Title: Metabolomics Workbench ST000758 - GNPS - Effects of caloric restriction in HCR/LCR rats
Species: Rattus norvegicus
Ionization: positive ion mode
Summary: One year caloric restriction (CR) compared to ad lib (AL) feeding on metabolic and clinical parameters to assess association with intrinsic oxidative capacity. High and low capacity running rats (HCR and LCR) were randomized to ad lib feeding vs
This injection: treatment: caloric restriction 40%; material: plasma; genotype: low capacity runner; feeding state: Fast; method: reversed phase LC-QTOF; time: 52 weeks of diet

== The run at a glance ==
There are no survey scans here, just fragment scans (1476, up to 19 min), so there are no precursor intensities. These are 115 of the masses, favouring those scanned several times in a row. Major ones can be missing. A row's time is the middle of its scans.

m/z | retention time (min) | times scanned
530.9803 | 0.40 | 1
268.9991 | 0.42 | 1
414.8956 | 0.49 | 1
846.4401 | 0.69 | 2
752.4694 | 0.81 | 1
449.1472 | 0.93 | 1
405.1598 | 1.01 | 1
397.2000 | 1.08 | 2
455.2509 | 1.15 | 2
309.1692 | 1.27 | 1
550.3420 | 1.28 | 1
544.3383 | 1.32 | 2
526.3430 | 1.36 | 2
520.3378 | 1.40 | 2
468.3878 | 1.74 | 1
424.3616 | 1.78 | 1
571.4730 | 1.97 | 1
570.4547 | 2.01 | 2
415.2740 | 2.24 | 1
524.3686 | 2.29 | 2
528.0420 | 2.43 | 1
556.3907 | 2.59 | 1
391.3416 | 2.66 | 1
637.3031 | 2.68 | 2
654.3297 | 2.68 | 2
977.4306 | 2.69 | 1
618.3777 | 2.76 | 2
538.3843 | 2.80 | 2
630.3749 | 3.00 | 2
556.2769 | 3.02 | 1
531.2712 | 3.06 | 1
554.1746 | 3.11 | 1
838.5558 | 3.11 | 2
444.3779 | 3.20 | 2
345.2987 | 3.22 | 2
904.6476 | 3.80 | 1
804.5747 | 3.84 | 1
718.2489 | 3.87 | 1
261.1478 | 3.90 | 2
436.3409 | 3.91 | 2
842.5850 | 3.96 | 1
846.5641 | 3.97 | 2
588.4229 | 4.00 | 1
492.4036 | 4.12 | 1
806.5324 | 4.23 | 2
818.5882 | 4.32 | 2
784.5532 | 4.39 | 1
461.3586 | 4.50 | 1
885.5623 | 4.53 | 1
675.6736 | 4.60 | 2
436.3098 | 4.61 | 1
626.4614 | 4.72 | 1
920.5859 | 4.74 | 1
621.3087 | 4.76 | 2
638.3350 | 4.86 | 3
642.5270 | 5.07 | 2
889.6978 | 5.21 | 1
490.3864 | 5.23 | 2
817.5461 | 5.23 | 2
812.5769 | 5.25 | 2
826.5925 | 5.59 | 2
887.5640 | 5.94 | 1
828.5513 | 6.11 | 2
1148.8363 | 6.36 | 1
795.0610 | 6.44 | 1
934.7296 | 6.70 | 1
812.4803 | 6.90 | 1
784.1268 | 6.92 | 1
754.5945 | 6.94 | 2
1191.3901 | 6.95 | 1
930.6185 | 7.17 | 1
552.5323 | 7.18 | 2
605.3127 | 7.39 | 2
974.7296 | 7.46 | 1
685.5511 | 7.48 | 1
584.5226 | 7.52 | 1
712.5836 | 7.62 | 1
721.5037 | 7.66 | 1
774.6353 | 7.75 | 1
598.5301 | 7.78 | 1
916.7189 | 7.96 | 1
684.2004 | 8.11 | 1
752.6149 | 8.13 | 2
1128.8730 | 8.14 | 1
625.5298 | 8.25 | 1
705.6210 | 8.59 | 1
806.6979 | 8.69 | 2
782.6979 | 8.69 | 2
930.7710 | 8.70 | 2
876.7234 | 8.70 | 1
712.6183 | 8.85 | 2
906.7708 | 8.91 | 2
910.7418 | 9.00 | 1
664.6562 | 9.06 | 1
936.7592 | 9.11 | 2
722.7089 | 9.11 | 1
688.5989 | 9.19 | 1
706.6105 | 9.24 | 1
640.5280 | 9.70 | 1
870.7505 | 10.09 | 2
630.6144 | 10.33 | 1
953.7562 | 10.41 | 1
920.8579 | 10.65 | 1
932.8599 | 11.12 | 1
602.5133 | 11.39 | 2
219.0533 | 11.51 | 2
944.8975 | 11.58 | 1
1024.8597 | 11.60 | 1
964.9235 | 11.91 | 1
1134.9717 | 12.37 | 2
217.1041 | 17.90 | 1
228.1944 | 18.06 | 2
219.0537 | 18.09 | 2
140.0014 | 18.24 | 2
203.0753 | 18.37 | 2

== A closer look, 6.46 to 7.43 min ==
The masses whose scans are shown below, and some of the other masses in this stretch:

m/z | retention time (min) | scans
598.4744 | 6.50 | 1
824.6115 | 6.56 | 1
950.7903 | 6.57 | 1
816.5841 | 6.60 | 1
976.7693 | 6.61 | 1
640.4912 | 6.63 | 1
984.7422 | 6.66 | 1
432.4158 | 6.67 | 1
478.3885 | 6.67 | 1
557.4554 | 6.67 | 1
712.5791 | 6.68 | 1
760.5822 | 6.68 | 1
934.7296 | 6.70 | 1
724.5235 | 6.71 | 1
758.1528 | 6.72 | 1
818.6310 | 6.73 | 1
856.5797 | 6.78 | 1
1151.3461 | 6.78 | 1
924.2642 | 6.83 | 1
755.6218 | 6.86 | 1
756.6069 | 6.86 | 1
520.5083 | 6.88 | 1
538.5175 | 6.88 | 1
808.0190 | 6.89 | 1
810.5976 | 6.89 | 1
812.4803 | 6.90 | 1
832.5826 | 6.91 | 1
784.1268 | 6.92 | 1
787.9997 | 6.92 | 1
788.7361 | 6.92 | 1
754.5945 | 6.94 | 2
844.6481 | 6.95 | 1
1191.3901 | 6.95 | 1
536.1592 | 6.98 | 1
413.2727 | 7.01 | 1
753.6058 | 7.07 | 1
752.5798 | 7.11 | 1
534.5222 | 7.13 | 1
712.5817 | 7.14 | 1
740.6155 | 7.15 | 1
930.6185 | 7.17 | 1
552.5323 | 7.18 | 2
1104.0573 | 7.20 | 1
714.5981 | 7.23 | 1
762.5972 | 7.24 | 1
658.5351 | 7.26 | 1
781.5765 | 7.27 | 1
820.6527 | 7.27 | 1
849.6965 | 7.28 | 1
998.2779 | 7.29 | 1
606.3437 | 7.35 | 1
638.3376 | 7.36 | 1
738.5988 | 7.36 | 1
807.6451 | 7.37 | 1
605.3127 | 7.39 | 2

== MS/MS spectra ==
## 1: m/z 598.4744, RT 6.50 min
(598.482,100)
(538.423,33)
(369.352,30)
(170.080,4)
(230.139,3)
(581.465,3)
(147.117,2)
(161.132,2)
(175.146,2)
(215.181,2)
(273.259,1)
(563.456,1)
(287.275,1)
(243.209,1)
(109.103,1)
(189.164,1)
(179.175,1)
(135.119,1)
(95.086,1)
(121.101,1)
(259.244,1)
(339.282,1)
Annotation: Ion C38H64NO4+, likely [M+H]+ of C38H63NO4; structure open. Estimated probability 0.82. Class: Steroids and steroid derivatives.
Annotated peaks:
m/z 147.117 C11H15+
m/z 161.132 C12H17+
m/z 170.080 C8H12NO3+
m/z 230.139 C11H20NO4+
m/z 273.259 C20H33+
m/z 369.352 C27H45+
m/z 538.423 C35H56NO3+
m/z 598.482 precursor

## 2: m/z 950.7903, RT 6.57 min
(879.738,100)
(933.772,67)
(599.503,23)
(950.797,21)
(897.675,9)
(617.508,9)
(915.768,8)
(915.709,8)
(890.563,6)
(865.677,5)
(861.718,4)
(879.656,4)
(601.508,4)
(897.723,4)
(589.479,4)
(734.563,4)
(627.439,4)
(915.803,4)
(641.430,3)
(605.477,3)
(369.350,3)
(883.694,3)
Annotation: Tentative composition C57H108NO9+.
Annotated peaks:
m/z 861.718 C53H97O8+
m/z 879.738 C57H99O6+
m/z 915.768 C57H103O8+
m/z 933.772 C57H105O9+
m/z 950.797 precursor

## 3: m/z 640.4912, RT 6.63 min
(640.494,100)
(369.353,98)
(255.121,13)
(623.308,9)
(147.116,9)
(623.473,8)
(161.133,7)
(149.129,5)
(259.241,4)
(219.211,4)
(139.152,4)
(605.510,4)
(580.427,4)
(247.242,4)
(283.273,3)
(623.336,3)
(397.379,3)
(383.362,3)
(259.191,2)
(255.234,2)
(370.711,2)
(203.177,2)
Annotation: Small ions: 161.133 C12H17+, 147.116 C11H15+.

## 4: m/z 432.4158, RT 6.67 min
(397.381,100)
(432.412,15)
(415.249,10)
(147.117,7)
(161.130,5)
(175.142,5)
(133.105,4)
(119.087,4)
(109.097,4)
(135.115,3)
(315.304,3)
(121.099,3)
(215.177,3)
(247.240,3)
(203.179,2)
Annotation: Neutral losses: H2O + NH3 to 397.381. Small ions: 147.117 C11H15+. Tentative formulas, best first: C29H54NO+, score 0.30.

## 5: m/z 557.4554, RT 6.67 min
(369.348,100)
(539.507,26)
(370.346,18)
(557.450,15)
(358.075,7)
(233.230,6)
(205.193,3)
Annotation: Tentative composition C36H61O4+. This scan alone may not settle the call.

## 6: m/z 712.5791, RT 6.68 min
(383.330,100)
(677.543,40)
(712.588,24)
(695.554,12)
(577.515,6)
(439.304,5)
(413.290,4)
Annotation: Neutral losses: NH3 to 695.554, H2O + NH3 to 677.543. Tentative formulas, best first: C40H78N3O7+, score 0.49.

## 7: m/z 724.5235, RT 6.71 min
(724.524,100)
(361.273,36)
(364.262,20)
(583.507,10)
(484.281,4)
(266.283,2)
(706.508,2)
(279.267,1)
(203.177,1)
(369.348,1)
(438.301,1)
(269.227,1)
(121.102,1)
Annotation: Tentatively the lipid PE O-36:5 (C41H74NO7P, [M+H]+). Estimated probability 0.59.
Annotated peaks:
m/z 266.283 C18H36N+
m/z 361.273 C23H37O3+
m/z 484.281 C25H43NO6P+
m/z 583.507 C39H67O3+
m/z 724.524 precursor

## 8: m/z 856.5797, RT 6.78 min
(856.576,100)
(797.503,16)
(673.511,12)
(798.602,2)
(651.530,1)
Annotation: Ion C48H84NNaO8P+, likely [M+Na]+ of C48H84NO8P; structure open. Estimated probability 0.88. Class: Glycerophospholipids.
Annotated peaks:
m/z 797.503 C45H75NaO8P+
m/z 856.576 precursor

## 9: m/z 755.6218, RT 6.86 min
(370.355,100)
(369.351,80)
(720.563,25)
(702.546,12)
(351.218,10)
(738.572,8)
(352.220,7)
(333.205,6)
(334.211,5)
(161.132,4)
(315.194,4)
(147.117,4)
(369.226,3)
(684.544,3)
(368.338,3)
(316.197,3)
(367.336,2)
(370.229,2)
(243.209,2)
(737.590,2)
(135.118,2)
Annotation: Tentative composition C47H83N2O5+. This ion alone may not settle the call. Estimated probability 0.61.
Annotated peaks:
m/z 333.205 C20H29O4+
m/z 351.218 C20H31O5+
m/z 369.351 C27H45+

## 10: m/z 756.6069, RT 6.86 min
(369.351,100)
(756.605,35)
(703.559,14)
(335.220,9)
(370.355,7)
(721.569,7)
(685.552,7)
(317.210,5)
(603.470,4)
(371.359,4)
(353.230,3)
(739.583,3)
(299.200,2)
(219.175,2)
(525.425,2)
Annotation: [M+NH4]+ of C47H78O6; best candidate, uncertain: CCCCCC(O)C=CC1C(O)CC(O)C1CC(=O)CCCCC(=O)OC1CCC2(C)C(=CCC3C2CCC2(C)C(C(C)CCCC(C)C)CCC32)C1. Estimated probability 0.56. Class: Steroids and steroid derivatives.
Annotated peaks:
m/z 317.210 C20H29O3+
m/z 335.220 C20H31O4+
m/z 369.351 C27H45+
m/z 685.552 C47H73O3+
m/z 756.605 precursor
Chance of each structure for C47H78O6 [M+NH4]+:
0.56 CCCCCC(O)C=CC1C(O)CC(O)C1CC(=O)CCCCC(=O)OC1CCC2(C)C(=CCC3C2CCC2(C)C(C(C)CCCC(C)C)CCC32)C1
0.25 CCCCCC(O)C=CC1OC(O)CC(O)C1CC=CCCCC(=O)OC1CCC2(C)C(=CCC3C2CCC2(C)C(C(C)CCCC(C)C)CCC32)C1
0.19 something else

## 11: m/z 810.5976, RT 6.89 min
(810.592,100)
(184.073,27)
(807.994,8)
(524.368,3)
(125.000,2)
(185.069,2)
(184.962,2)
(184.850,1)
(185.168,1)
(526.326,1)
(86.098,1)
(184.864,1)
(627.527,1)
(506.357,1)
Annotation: PC 38:4, C46H84NO8P, [M+H]+; phosphatidylcholine by its class-specific fragments.
Annotated peaks:
m/z 125.000 C2H6O4P+
m/z 184.073 C5H15NO4P+
m/z 524.368 C26H55NO7P+
m/z 526.326 C28H49NO6P+
m/z 810.592 precursor

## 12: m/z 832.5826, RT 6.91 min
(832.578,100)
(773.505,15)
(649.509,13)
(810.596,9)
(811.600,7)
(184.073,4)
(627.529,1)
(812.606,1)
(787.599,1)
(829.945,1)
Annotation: Appears at about the same time as scan 11, and the two masses fit one molecule, C46H84NO8P, as [M+H]+ there and [M+Na]+ here. That would make the ion C46H84NNaO8P+.
Annotated peaks:
m/z 773.505 C43H75NaO8P+
m/z 832.578 precursor

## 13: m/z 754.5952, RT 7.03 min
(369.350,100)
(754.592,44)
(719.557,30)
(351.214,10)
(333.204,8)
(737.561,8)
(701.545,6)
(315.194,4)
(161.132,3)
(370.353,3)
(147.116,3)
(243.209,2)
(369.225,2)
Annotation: Ion C47H80NO6+, likely [M+NH4]+ of C47H76O6; structure open. Estimated probability 1.00. Class: Steroids and steroid derivatives.
Annotated peaks:
m/z 333.204 C20H29O4+
m/z 351.214 C20H31O5+
m/z 369.350 C27H45+
m/z 701.545 C47H73O4+
m/z 719.557 C47H75O5+
m/z 754.592 precursor
Chance of each structure for C47H76O6 [M+NH4]+:
0.09 CCCCCC(C=CC1C2CC(OO2)C1CC=CCCCC(=O)OC1CCC2(C)C(=CCC3C2CCC2(C)C(C(C)CCCC(C)C)CCC32)C1)OO
0.08 CCCCCC(O)C=CC1C(=O)CC(O)C1CC(=O)CCCCC(=O)OC1CCC2(C)C(=CCC3C2CCC2(C)C(C(C)CCCC(C)C)CCC32)C1 (in silico)
0.06 CCCCCC=CCC(C=CC1C2CC(OO2)C1CCCC(=O)OC1CCC2(C)C(=CCC3C2CCC2(C)C(C(C)CCCC(C)C)CCC32)C1)OO
0.04 CCCCCC=CC=CC1CC(C(CC=CCCCC(=O)OC2CCC3(C)C(=CCC4C3CCC3(C)C(C(C)CCCC(C)C)CCC43)C2)OO)OO1
0.73 something else

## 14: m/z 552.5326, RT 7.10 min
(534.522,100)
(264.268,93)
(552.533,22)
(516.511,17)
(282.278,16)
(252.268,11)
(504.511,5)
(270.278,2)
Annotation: Cer 18:1;O2/17:0, C35H69NO3, [M+H]+; ceramide by its class-specific fragments. Double-bond positions are not determined.
Annotated peaks:
m/z 252.268 C17H34N+
m/z 264.268 C18H34N+
m/z 282.278 C18H36NO+
m/z 504.511 C34H66NO+
m/z 516.511 C35H66NO+
m/z 534.522 C35H68NO2+
m/z 552.533 precursor

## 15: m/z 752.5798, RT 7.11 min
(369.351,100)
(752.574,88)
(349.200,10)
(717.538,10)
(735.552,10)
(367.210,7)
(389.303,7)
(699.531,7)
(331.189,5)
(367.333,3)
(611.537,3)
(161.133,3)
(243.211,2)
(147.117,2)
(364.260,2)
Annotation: Tentative formulas, best first: C47H78NO6+, score 0.67; C42H78N3O8+, score 0.08. Top candidate: [M+NH4]+ of C47H74O6. Under C47H78NO6+: peaks explained: 735.552 C47H75O6+, 699.531 C47H71O4+, 389.303 C25H41O3+, 369.351 C27H45+, 367.210 C20H31O6+, 349.200 C20H29O5+, 331.189 C20H27O4+.

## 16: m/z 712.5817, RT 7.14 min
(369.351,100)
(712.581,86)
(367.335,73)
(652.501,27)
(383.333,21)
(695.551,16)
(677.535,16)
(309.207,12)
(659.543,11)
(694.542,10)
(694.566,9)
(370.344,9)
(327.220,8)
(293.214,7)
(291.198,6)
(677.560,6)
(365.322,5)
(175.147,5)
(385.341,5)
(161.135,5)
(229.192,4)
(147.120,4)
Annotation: Ion C45H78NO5+, likely [M+NH4]+ of C45H74O5; structure open. This scan alone may not settle the call. Estimated probability 0.72.
Annotated peaks:
m/z 175.147 C13H19+
m/z 309.207 C18H29O4+
m/z 365.322 C27H41+
m/z 367.335 C27H43+
m/z 369.351 C27H45+
m/z 383.333 C27H43O+
m/z 652.501 C42H68O5+•
m/z 659.543 C45H71O3+
m/z 712.581 precursor
Chance of each structure for C45H74O5 [M+NH4]+:
0.19 CCCCCC(O)C=CC1C(O)CC(O)C1CC=CCC(=O)OC1CCC2(C)C(=CCC3C2CCC2(C)C(C(C)CCCC(C)C)CCC32)C1
0.81 something else

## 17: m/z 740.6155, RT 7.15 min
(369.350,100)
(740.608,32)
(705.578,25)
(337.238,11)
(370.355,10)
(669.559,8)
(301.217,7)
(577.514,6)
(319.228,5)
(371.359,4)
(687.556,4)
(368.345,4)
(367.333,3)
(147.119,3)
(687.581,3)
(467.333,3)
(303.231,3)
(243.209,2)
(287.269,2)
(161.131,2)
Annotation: Ion C47H82NO5+, likely [M+NH4]+ of C47H78O5; structure open. Estimated probability 0.77.
Annotated peaks:
m/z 301.217 C20H29O2+
m/z 319.228 C20H31O3+
m/z 337.238 C20H33O4+
m/z 369.350 C27H45+
m/z 577.514 C37H69O4+
m/z 669.559 C47H73O2+
m/z 705.578 C47H77O4+

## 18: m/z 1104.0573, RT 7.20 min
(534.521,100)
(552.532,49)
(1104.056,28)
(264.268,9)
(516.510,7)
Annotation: Comes out with scan 14, and together they fit one molecule, C35H69NO3, as [M+H]+ there and [2M+H]+ here. So this ion is probably C70H139N2O6+.

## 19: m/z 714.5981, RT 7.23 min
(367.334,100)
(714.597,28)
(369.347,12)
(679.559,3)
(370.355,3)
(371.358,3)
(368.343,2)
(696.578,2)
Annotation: Tentative composition C45H80NO5+. Estimated probability 0.70. Class: Steroids and steroid derivatives. This scan alone may not settle the call.
Annotated peaks:
m/z 367.334 C27H43+
m/z 714.597 precursor

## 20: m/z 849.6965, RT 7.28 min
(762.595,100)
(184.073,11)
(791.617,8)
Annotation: Ion formula C47H98N2O8P+; adduct and structure open. Estimated probability 0.96.
Annotated peaks:
m/z 184.073 C5H15NO4P+
m/z 762.595 C42H85NO8P+

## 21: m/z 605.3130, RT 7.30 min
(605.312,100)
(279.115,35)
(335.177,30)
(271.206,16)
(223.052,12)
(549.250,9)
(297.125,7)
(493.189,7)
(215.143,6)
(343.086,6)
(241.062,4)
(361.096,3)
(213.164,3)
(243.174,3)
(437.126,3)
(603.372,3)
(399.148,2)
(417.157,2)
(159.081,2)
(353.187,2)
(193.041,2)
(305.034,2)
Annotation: Formula C33H50O6P2, ion [M+H]+. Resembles Bis (2,4-di-tert-butylphenyl) pentaerythritol diphosphite (CC(C)(C)c1ccc(OP2OCC3(CO2)COP(Oc2ccc(C(C)(C)C)cc2C(C)(C)C)OC3)c(C(C)(C)C)c1) but not peak for peak; possibly an isomer.
Annotated peaks:
m/z 159.081 C11H11O+
m/z 213.164 C16H21+
m/z 215.143 C15H19O+
m/z 223.052 C11H12O3P+
m/z 243.174 C17H23O+
m/z 271.206 C19H27O+
m/z 605.312 precursor

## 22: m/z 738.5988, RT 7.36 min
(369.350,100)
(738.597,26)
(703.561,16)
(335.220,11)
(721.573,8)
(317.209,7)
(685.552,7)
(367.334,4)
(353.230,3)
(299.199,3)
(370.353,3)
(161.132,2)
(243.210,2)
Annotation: Tentatively CCCCCC(O)C=CC1C(O)CC(=O)C1CC=CCCCC(=O)OC1CCC2(C)C(=CCC3C2CCC2(C)C(C(C)CCCC(C)C)CCC32)C1 or a related isomer (C47H76O5, [M+NH4]+). Estimated probability 0.51. Class: Steroids and steroid derivatives.
Annotated peaks:
m/z 317.209 C20H29O3+
m/z 335.220 C20H31O4+
m/z 369.350 C27H45+
m/z 685.552 C47H73O3+
m/z 703.561 C47H75O4+
m/z 721.573 C47H77O5+
m/z 738.597 precursor
Chance of each structure for C47H76O5 [M+NH4]+:
0.30 CCCCCC(O)C=CC1C(O)CC(=O)C1CC=CCCCC(=O)OC1CCC2(C)C(=CCC3C2CCC2(C)C(C(C)CCCC(C)C)CCC32)C1
0.70 something else

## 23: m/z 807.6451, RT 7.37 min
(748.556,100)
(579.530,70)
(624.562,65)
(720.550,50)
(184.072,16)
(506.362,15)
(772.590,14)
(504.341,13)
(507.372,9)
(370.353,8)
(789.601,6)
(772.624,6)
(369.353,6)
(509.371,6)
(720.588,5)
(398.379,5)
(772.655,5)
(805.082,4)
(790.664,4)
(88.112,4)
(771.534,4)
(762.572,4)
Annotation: Tentative composition C48H88NO8+. What was isolated is the M+1 isotope of that ion. Estimated probability 0.56.

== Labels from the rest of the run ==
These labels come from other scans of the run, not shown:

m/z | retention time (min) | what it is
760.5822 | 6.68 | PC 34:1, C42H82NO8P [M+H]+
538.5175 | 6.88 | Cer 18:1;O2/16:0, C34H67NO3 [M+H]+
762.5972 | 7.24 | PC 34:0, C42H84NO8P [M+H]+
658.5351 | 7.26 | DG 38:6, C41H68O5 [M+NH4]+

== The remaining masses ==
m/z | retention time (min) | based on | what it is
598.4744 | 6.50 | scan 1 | probably C38H63NO4 [M+H]+
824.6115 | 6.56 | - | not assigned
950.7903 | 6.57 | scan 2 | tentatively C57H108NO9+
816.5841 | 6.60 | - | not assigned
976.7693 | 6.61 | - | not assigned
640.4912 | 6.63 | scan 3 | not assigned
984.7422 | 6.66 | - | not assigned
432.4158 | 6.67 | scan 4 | not assigned
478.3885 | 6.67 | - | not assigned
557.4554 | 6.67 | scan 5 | tentatively C36H61O4+
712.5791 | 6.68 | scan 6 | not assigned
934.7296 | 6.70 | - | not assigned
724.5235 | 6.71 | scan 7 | tentatively PE O-36:5, C41H74NO7P [M+H]+
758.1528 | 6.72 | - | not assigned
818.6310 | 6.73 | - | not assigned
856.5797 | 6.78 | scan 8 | probably C48H84NO8P [M+Na]+
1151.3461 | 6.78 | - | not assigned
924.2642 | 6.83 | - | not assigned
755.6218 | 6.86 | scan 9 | tentatively C47H83N2O5+
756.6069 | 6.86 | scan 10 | tentatively CCCCCC(O)C=CC1C(O)CC(O)C1CC(=O)CCCCC(=O)OC1CCC2(C)C(=CCC3C2CCC2(C)C(C(C)CCCC(C)C)CCC32)C1, C47H78O6 [M+NH4]+
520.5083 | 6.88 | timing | probably [M+H-H2O]+ of the molecule that gives 538.5175 (Cer 18:1;O2/16:0)
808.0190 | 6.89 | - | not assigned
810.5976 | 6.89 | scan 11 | PC 38:4, C46H84NO8P [M+H]+
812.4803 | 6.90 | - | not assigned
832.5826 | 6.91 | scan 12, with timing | probably [M+Na]+ of the molecule that gives 810.5976 (PC 38:4)
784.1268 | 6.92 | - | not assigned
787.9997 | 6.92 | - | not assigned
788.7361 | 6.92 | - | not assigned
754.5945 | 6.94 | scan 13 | probably C47H76O6 [M+NH4]+
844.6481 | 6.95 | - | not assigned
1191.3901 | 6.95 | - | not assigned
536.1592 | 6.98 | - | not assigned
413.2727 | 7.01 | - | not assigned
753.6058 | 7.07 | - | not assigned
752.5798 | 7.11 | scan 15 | not assigned
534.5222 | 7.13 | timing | probably [M+H-H2O]+ of the molecule that gives 552.5323 (Cer 18:1;O2/17:0)
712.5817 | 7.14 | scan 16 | probably C45H74O5 [M+NH4]+
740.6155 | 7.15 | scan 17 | probably C47H78O5 [M+NH4]+
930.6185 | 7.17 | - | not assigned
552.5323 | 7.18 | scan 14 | Cer 18:1;O2/17:0, C35H69NO3 [M+H]+
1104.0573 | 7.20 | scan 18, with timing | probably [2M+H]+ of the molecule that gives 552.5323 (Cer 18:1;O2/17:0)
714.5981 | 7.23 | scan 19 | tentatively C45H80NO5+
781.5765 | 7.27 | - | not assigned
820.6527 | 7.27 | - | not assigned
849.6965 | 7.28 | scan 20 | C47H98N2O8P+
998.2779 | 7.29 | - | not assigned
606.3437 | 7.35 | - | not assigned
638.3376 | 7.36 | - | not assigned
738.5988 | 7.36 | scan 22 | tentatively CCCCCC(O)C=CC1C(O)CC(=O)C1CC=CCCCC(=O)OC1CCC2(C)C(=CCC3C2CCC2(C)C(C(C)CCCC(C)C)CCC32)C1 or an isomer, C47H76O5 [M+NH4]+
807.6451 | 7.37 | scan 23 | perhaps an isotope peak of C48H88NO8+
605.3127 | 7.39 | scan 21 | tentatively Bis (2,4-di-tert-butylphenyl) pentaerythritol diphosphite or an isomer, C33H50O6P2 [M+H]+, usually a lab contaminant

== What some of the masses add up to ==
- At 6.88 min, 2 masses probably come from one molecule, Cer 18:1;O2/16:0 (C34H67NO3): 538.5175 [M+H]+ and 520.5083 [M+H-H2O]+.
- At 6.89 min, 2 masses probably come from one molecule, PC 38:4 (C46H84NO8P): 810.5976 [M+H]+ and 832.5826 [M+Na]+.
- At 7.18 min, 3 masses probably come from one molecule, Cer 18:1;O2/17:0 (C35H69NO3): 552.5323 [M+H]+, 534.5222 [M+H-H2O]+ and 1104.0573 [2M+H]+.